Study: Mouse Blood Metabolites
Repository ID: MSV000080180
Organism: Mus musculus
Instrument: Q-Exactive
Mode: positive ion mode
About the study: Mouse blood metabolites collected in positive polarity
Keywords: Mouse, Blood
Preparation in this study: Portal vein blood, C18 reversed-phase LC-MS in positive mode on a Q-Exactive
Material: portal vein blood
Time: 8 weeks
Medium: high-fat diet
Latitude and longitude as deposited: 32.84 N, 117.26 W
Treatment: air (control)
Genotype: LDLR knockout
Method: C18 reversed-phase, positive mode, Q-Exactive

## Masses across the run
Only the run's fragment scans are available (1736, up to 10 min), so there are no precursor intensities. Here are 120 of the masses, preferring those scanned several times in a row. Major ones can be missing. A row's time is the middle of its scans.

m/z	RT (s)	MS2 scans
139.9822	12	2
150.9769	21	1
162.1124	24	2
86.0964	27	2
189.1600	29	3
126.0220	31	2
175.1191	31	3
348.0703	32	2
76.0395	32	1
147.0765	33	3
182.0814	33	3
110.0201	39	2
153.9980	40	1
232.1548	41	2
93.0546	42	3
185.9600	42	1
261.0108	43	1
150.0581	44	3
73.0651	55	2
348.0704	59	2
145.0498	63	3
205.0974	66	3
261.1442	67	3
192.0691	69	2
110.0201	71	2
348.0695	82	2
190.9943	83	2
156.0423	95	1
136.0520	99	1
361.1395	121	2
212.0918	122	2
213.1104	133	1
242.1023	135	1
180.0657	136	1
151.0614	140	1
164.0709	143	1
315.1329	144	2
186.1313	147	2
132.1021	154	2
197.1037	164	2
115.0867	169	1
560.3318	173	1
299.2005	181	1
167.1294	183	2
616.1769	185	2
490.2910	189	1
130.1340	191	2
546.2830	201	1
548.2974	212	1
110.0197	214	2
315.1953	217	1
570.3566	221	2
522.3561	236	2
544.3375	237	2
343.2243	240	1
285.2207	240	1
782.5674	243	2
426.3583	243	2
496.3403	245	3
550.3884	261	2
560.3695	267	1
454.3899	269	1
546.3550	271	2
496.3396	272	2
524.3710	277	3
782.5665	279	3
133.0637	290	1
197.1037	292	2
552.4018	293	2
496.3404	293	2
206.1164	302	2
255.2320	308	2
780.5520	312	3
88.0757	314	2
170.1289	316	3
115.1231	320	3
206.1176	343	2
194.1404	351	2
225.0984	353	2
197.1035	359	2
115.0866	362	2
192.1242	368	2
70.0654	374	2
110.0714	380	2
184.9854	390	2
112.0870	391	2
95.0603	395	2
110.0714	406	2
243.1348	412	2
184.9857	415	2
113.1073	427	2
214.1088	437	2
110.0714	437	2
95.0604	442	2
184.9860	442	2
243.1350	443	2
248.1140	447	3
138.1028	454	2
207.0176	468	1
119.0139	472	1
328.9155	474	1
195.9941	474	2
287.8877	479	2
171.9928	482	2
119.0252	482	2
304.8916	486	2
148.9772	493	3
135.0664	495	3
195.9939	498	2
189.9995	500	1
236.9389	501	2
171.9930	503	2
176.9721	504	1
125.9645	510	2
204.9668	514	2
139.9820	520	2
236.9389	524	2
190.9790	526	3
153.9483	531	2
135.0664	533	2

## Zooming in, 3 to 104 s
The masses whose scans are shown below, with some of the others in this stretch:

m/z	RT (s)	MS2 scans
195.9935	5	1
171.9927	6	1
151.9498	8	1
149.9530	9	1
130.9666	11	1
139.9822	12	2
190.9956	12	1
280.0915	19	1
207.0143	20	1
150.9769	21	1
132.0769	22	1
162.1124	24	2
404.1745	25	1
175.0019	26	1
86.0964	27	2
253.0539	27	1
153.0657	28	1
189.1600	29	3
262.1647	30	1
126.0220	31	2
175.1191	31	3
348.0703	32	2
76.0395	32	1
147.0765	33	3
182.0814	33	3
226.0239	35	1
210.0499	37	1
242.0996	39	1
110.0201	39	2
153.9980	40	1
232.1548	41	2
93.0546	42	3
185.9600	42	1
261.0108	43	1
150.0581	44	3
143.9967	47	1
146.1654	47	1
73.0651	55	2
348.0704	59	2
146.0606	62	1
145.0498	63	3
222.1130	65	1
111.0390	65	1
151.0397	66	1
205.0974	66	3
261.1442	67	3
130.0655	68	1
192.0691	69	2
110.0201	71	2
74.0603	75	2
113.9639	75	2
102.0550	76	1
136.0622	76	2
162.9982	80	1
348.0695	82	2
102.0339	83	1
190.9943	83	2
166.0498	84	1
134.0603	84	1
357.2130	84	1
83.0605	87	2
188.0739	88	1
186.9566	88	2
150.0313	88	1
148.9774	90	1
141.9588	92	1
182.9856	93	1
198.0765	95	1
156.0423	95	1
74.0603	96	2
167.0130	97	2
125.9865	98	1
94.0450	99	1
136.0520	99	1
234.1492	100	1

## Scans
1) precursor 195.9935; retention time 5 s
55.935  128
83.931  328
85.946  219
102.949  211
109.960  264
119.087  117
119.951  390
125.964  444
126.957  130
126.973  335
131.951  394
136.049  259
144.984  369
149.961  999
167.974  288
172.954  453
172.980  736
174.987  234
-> Reads as inorganic or metal-containing ion. Confidence 0.80.

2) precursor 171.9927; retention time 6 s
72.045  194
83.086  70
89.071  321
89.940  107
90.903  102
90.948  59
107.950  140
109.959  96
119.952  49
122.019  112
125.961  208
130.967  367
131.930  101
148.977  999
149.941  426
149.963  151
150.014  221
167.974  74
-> Reads as inorganic or metal-containing ion. Confidence 0.80.

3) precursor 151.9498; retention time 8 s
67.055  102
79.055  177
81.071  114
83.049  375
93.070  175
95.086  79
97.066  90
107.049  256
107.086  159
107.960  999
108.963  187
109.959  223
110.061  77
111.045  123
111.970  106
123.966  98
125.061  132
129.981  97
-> Reads as inorganic or metal-containing ion. This scan alone may not settle the call. Confidence 0.78.

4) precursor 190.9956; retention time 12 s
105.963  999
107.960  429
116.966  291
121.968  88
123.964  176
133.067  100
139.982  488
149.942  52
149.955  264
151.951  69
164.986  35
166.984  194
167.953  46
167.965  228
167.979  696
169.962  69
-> Reads as inorganic or metal-containing ion. Confidence 0.80.

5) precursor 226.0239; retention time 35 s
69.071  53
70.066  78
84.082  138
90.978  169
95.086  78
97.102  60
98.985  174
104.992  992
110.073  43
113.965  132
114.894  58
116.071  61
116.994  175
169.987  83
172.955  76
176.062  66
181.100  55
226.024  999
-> No annotation.

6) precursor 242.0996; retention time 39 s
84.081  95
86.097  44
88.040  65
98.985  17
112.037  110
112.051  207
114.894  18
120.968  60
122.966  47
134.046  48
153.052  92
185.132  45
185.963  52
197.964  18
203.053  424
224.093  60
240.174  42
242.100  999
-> Best ion formula, uncertain: C9H17NNaO5+. The call may need more than this one scan.

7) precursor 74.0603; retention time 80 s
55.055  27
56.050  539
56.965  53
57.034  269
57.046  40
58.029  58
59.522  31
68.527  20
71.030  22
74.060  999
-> C3H8NO+; most likely C3H7NO as [M+H]+. No structure assigned. Confidence 0.99.
Candidates for C3H7NO [M+H]+, with the chance of each: Aminoacetone, CC(=O)CN 39%; Propanamide, CCC(N)=O 4%; 3-Aminopropanal, NCCC=O 3%; something else 54%
Peak formulas, by exact mass: 56.050: C3H6N+; 57.034: C3H5O+; 58.029: C2H4NO+; 74.060: precursor

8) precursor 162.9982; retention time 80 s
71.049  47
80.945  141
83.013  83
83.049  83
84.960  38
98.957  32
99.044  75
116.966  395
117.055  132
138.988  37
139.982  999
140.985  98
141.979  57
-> Reads as inorganic or metal-containing ion. Confidence 0.80.

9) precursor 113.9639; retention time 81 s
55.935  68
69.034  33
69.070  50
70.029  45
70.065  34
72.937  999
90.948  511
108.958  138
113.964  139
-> Probably not a sample metabolite as such: iron adduct ion, FeC2H4NO+. Confidence 0.97.

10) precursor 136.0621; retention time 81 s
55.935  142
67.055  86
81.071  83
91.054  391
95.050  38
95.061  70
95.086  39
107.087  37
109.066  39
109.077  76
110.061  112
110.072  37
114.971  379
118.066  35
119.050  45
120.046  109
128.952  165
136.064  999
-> Best ion formula, uncertain: C5H6N5+. The call may need more than this one scan.

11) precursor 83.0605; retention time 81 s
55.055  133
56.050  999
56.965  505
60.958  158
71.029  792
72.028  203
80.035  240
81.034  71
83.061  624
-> Best ion formula, uncertain: C4H7N2+. Another ion of the same compound would help confirm this. Some main peaks are unassigned, so the spectrum may be mixed.

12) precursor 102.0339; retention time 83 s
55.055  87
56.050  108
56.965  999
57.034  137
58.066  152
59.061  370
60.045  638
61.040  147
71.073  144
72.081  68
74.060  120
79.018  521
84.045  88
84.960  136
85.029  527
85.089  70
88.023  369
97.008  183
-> Unassigned.

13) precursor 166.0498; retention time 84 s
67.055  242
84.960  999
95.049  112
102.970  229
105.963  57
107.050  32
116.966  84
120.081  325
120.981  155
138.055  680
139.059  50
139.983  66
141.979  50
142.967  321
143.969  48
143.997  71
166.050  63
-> Best ion formula, uncertain: C8H8NO3+. The call may need more than this one scan. Some main peaks are unassigned, so the spectrum may be mixed.

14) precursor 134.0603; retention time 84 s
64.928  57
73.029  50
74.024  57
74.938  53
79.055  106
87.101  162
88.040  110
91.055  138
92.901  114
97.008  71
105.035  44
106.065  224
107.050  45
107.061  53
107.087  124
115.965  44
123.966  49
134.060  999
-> Ion formula C8H8NO+; adduct and structure open.

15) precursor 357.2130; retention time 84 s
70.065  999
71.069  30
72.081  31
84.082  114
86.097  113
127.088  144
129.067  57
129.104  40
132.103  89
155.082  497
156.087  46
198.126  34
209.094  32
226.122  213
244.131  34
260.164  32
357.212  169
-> C16H29N4O5+; most likely C16H28N4O5 as [M+H]+. No structure assigned. Confidence 0.75.
Peak formulas, by exact mass: 70.065: C4H8N+; 84.082: C5H10N+; 86.097: C5H12N+; 129.067: C5H9N2O2+; 132.103: C6H14NO2+; 155.082: C7H11N2O2+; 226.122: C15H16NO+; 357.212: precursor

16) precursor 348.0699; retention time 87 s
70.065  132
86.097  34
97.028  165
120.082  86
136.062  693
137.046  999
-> [M+H]+ of C10H14N5O7P, probably adenosine 5'-monophosphate, Nc1ncnc2c1ncn2C1OC(COP(=O)(O)O)C(O)C1O. Confidence 0.77. Likely class: Purine nucleotides.
Candidates for C10H14N5O7P [M+H]+, with the chance of each: adenosine 5'-monophosphate, Nc1ncnc2c1ncn2C1OC(COP(=O)(O)O)C(O)C1O 77%; 3'-AMP, Nc1ncnc2c1ncn2C1OC(CO)C(OP(=O)(O)O)C1O 3%; something else 20%
Peak formulas, by exact mass: 70.065: C4H8N+; 97.028: C5H5O2+; 136.062: C5H6N5+ protonated adenine; 137.046: C5H5N4O+

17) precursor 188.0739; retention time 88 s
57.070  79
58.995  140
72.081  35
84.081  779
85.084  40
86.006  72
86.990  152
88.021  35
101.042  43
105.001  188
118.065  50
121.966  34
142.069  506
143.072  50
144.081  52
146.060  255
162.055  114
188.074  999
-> C8H14NO2S+; most likely C8H13NO2S as [M+H]+. No structure assigned. Confidence 0.87. Likely class: Carboxylic acids and derivatives.
Candidates for C8H13NO2S [M+H]+, with the chance of each: CCCCC1=NC(C(=O)O)CS1 (in silico) 14%; CC(C)CC1=NC(C(=O)O)CS1 12%; 2-butan-2-yl-4,5-dihydro-1,3-thiazole-4-carboxylic acid, CCC(C)C1=NC(C(=O)O)CS1 9%; something else 65%
Peak formulas, by exact mass: 57.070: C4H9+; 58.995: C2H3S+; 72.081: C4H10N+; 84.081: C5H10N+; 86.006: C3H4NS+; 86.990: C3H3OS+; 88.021: C3H6NS+; 101.042: C5H9S+; 105.001: C3H5O2S+; 118.065: C8H8N+; 142.069: C7H12NS+; 188.074: precursor

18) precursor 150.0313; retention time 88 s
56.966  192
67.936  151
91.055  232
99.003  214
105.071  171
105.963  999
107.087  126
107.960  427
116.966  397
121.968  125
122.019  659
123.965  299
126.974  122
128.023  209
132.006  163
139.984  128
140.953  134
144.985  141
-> Unassigned.

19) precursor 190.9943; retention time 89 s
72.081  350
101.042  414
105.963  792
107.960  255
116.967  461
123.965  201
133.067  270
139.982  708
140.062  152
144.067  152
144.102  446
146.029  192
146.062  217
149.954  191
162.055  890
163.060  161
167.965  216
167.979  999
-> Reads as inorganic or metal-containing ion. This scan alone may not settle the call. Confidence 0.77.

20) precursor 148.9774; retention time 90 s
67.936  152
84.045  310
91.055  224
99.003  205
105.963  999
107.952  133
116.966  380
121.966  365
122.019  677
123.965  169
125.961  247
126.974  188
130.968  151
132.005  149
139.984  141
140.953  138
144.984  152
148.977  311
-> Reads as inorganic or metal-containing ion. Confidence 0.80.

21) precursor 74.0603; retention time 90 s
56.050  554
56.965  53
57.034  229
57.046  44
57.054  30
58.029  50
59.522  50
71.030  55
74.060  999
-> C3H8NO+; most likely C3H7NO as [M+H]+. No structure assigned. Confidence 0.98.
Candidates for C3H7NO [M+H]+, with the chance of each: Aminoacetone, CC(=O)CN 39%; Propanamide, CCC(N)=O 4%; 3-Aminopropanal, NCCC=O 3%; something else 54%
Peak formulas, by exact mass: 56.050: C3H6N+; 57.034: C3H5O+; 58.029: C2H4NO+; 74.060: precursor

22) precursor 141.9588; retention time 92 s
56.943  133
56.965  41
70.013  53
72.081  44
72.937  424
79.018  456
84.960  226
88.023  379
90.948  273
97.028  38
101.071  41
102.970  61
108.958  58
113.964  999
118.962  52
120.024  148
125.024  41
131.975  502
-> Reads as inorganic or metal-containing ion. Confidence 0.80.

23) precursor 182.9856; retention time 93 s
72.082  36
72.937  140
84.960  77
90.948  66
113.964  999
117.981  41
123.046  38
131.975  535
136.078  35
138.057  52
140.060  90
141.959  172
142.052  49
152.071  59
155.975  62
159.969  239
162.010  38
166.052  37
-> Reads as inorganic or metal-containing ion. Confidence 0.80.

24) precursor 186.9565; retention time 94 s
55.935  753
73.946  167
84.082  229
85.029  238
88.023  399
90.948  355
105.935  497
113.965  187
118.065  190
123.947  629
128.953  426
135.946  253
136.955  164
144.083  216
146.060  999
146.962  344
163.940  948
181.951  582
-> Reads as inorganic or metal-containing ion. Confidence 0.80.

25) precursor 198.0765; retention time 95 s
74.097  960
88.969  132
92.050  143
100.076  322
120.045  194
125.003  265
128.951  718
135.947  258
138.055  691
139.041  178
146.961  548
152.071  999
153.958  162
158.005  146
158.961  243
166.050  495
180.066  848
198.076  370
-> Best ion formula, uncertain: C9H12NO4+. This scan alone may not settle the call.

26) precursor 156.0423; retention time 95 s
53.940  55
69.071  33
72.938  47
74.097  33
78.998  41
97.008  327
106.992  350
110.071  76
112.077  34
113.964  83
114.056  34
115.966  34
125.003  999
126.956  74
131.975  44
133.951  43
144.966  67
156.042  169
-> Best ion formula, uncertain: C8H7NNaO+. Another ion of the same compound would help confirm this. Some main peaks are unassigned, so the spectrum may be mixed.

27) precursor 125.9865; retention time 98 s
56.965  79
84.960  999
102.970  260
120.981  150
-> Probably not a sample metabolite as such: calcium adduct ion, CaC3H4NO2+. Confidence 0.65.

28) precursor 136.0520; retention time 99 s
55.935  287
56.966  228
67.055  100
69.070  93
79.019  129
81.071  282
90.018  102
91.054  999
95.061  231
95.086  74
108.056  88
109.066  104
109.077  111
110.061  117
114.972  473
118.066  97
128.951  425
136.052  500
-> By mass alone: 91.054 C7H7+, 81.071 C6H9+, 79.019 C5H3O+, 69.070 C5H9+, 67.055 C5H7+. Possible markers: 91.054 (benzyl or tropylium).

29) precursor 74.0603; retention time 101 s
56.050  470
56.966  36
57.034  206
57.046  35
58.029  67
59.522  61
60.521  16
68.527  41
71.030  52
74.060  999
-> C3H8NO+; most likely C3H7NO as [M+H]+. No structure assigned. Confidence 0.94.
Candidates for C3H7NO [M+H]+, with the chance of each: Aminoacetone, CC(=O)CN 42%; Acetone oxime, CC(C)=NO 6%; N-Methylacetamide, CNC(C)=O 3%; 3-Aminopropanal, NCCC=O 3%; something else 46%
Peak formulas, by exact mass: 56.050: C3H6N+; 57.034: C3H5O+; 58.029: C2H4NO+; 74.060: precursor

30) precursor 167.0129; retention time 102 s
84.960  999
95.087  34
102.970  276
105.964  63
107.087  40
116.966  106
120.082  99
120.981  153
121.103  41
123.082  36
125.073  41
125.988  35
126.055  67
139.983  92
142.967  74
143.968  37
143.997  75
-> Probably not a sample metabolite as such: calcium adduct ion, CaC5H7N2O2+. Confidence 0.83.

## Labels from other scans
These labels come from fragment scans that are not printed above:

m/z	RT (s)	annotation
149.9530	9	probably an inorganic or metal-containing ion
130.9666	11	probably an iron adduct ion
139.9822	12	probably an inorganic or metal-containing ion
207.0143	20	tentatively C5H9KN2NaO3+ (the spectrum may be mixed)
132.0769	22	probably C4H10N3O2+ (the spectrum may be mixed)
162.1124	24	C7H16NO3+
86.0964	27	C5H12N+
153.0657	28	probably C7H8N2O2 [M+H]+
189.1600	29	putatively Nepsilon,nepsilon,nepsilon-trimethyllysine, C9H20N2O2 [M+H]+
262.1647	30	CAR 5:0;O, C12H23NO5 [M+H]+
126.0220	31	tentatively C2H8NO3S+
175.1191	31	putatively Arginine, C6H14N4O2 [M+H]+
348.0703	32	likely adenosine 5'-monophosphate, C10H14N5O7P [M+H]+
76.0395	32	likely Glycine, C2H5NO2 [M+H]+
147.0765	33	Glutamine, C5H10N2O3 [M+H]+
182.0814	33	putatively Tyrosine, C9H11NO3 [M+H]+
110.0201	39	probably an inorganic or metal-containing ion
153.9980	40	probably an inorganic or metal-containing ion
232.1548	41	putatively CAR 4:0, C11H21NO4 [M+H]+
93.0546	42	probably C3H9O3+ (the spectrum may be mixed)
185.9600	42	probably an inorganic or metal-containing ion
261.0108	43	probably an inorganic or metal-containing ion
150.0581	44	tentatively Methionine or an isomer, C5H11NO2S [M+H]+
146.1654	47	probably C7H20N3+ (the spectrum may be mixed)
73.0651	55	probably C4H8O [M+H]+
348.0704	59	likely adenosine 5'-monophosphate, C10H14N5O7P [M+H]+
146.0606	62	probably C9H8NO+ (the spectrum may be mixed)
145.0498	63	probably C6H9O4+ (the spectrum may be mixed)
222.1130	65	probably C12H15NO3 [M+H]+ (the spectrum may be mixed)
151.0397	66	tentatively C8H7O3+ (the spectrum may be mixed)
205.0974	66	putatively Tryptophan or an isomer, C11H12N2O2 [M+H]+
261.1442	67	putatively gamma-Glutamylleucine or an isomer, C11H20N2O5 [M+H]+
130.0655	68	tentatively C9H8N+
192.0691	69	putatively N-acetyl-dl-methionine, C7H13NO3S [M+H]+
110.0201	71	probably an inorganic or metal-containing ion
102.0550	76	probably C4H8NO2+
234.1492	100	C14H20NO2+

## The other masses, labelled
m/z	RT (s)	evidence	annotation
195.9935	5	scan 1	probably an inorganic or metal-containing ion
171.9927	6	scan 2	probably an inorganic or metal-containing ion
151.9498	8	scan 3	probably an inorganic or metal-containing ion
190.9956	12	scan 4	probably an inorganic or metal-containing ion
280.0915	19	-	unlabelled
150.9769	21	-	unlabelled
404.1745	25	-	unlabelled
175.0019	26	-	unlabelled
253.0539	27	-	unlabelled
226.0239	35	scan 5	unlabelled
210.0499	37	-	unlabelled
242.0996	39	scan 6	tentatively C9H17NNaO5+
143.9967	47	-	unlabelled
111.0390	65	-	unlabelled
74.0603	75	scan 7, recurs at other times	probably C3H7NO [M+H]+ (perhaps background, or a peak's tail)
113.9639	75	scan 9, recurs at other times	probably an iron adduct ion (perhaps background, or a peak's tail)
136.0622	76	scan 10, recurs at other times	tentatively C5H6N5+ (perhaps background, or a peak's tail)
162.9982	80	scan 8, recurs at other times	probably an inorganic or metal-containing ion (perhaps background, or a peak's tail)
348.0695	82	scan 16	likely adenosine 5'-monophosphate, C10H14N5O7P [M+H]+
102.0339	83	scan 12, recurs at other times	unlabelled (perhaps background, or a peak's tail)
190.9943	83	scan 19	probably an inorganic or metal-containing ion
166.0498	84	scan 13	tentatively C8H8NO3+ (the spectrum may be mixed)
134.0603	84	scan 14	probably C8H8NO+
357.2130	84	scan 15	probably C16H28N4O5 [M+H]+
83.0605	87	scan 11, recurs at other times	tentatively C4H7N2+ (the spectrum may be mixed) (perhaps background, or a peak's tail)
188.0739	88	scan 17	probably C8H13NO2S [M+H]+
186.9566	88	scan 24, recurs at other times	probably an inorganic or metal-containing ion (perhaps background, or a peak's tail)
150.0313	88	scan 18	unlabelled
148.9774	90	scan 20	probably an inorganic or metal-containing ion
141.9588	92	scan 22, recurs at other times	probably an inorganic or metal-containing ion (perhaps background, or a peak's tail)
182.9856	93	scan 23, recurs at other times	probably an inorganic or metal-containing ion (perhaps background, or a peak's tail)
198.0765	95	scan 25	tentatively C9H12NO4+
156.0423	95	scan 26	tentatively C8H7NNaO+ (the spectrum may be mixed)
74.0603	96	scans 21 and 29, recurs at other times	probably C3H7NO [M+H]+ (perhaps background, or a peak's tail)
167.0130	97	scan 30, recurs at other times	probably a calcium adduct ion (perhaps background, or a peak's tail)
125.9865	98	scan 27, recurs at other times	probably a calcium adduct ion (perhaps background, or a peak's tail)
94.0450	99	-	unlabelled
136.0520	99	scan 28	unlabelled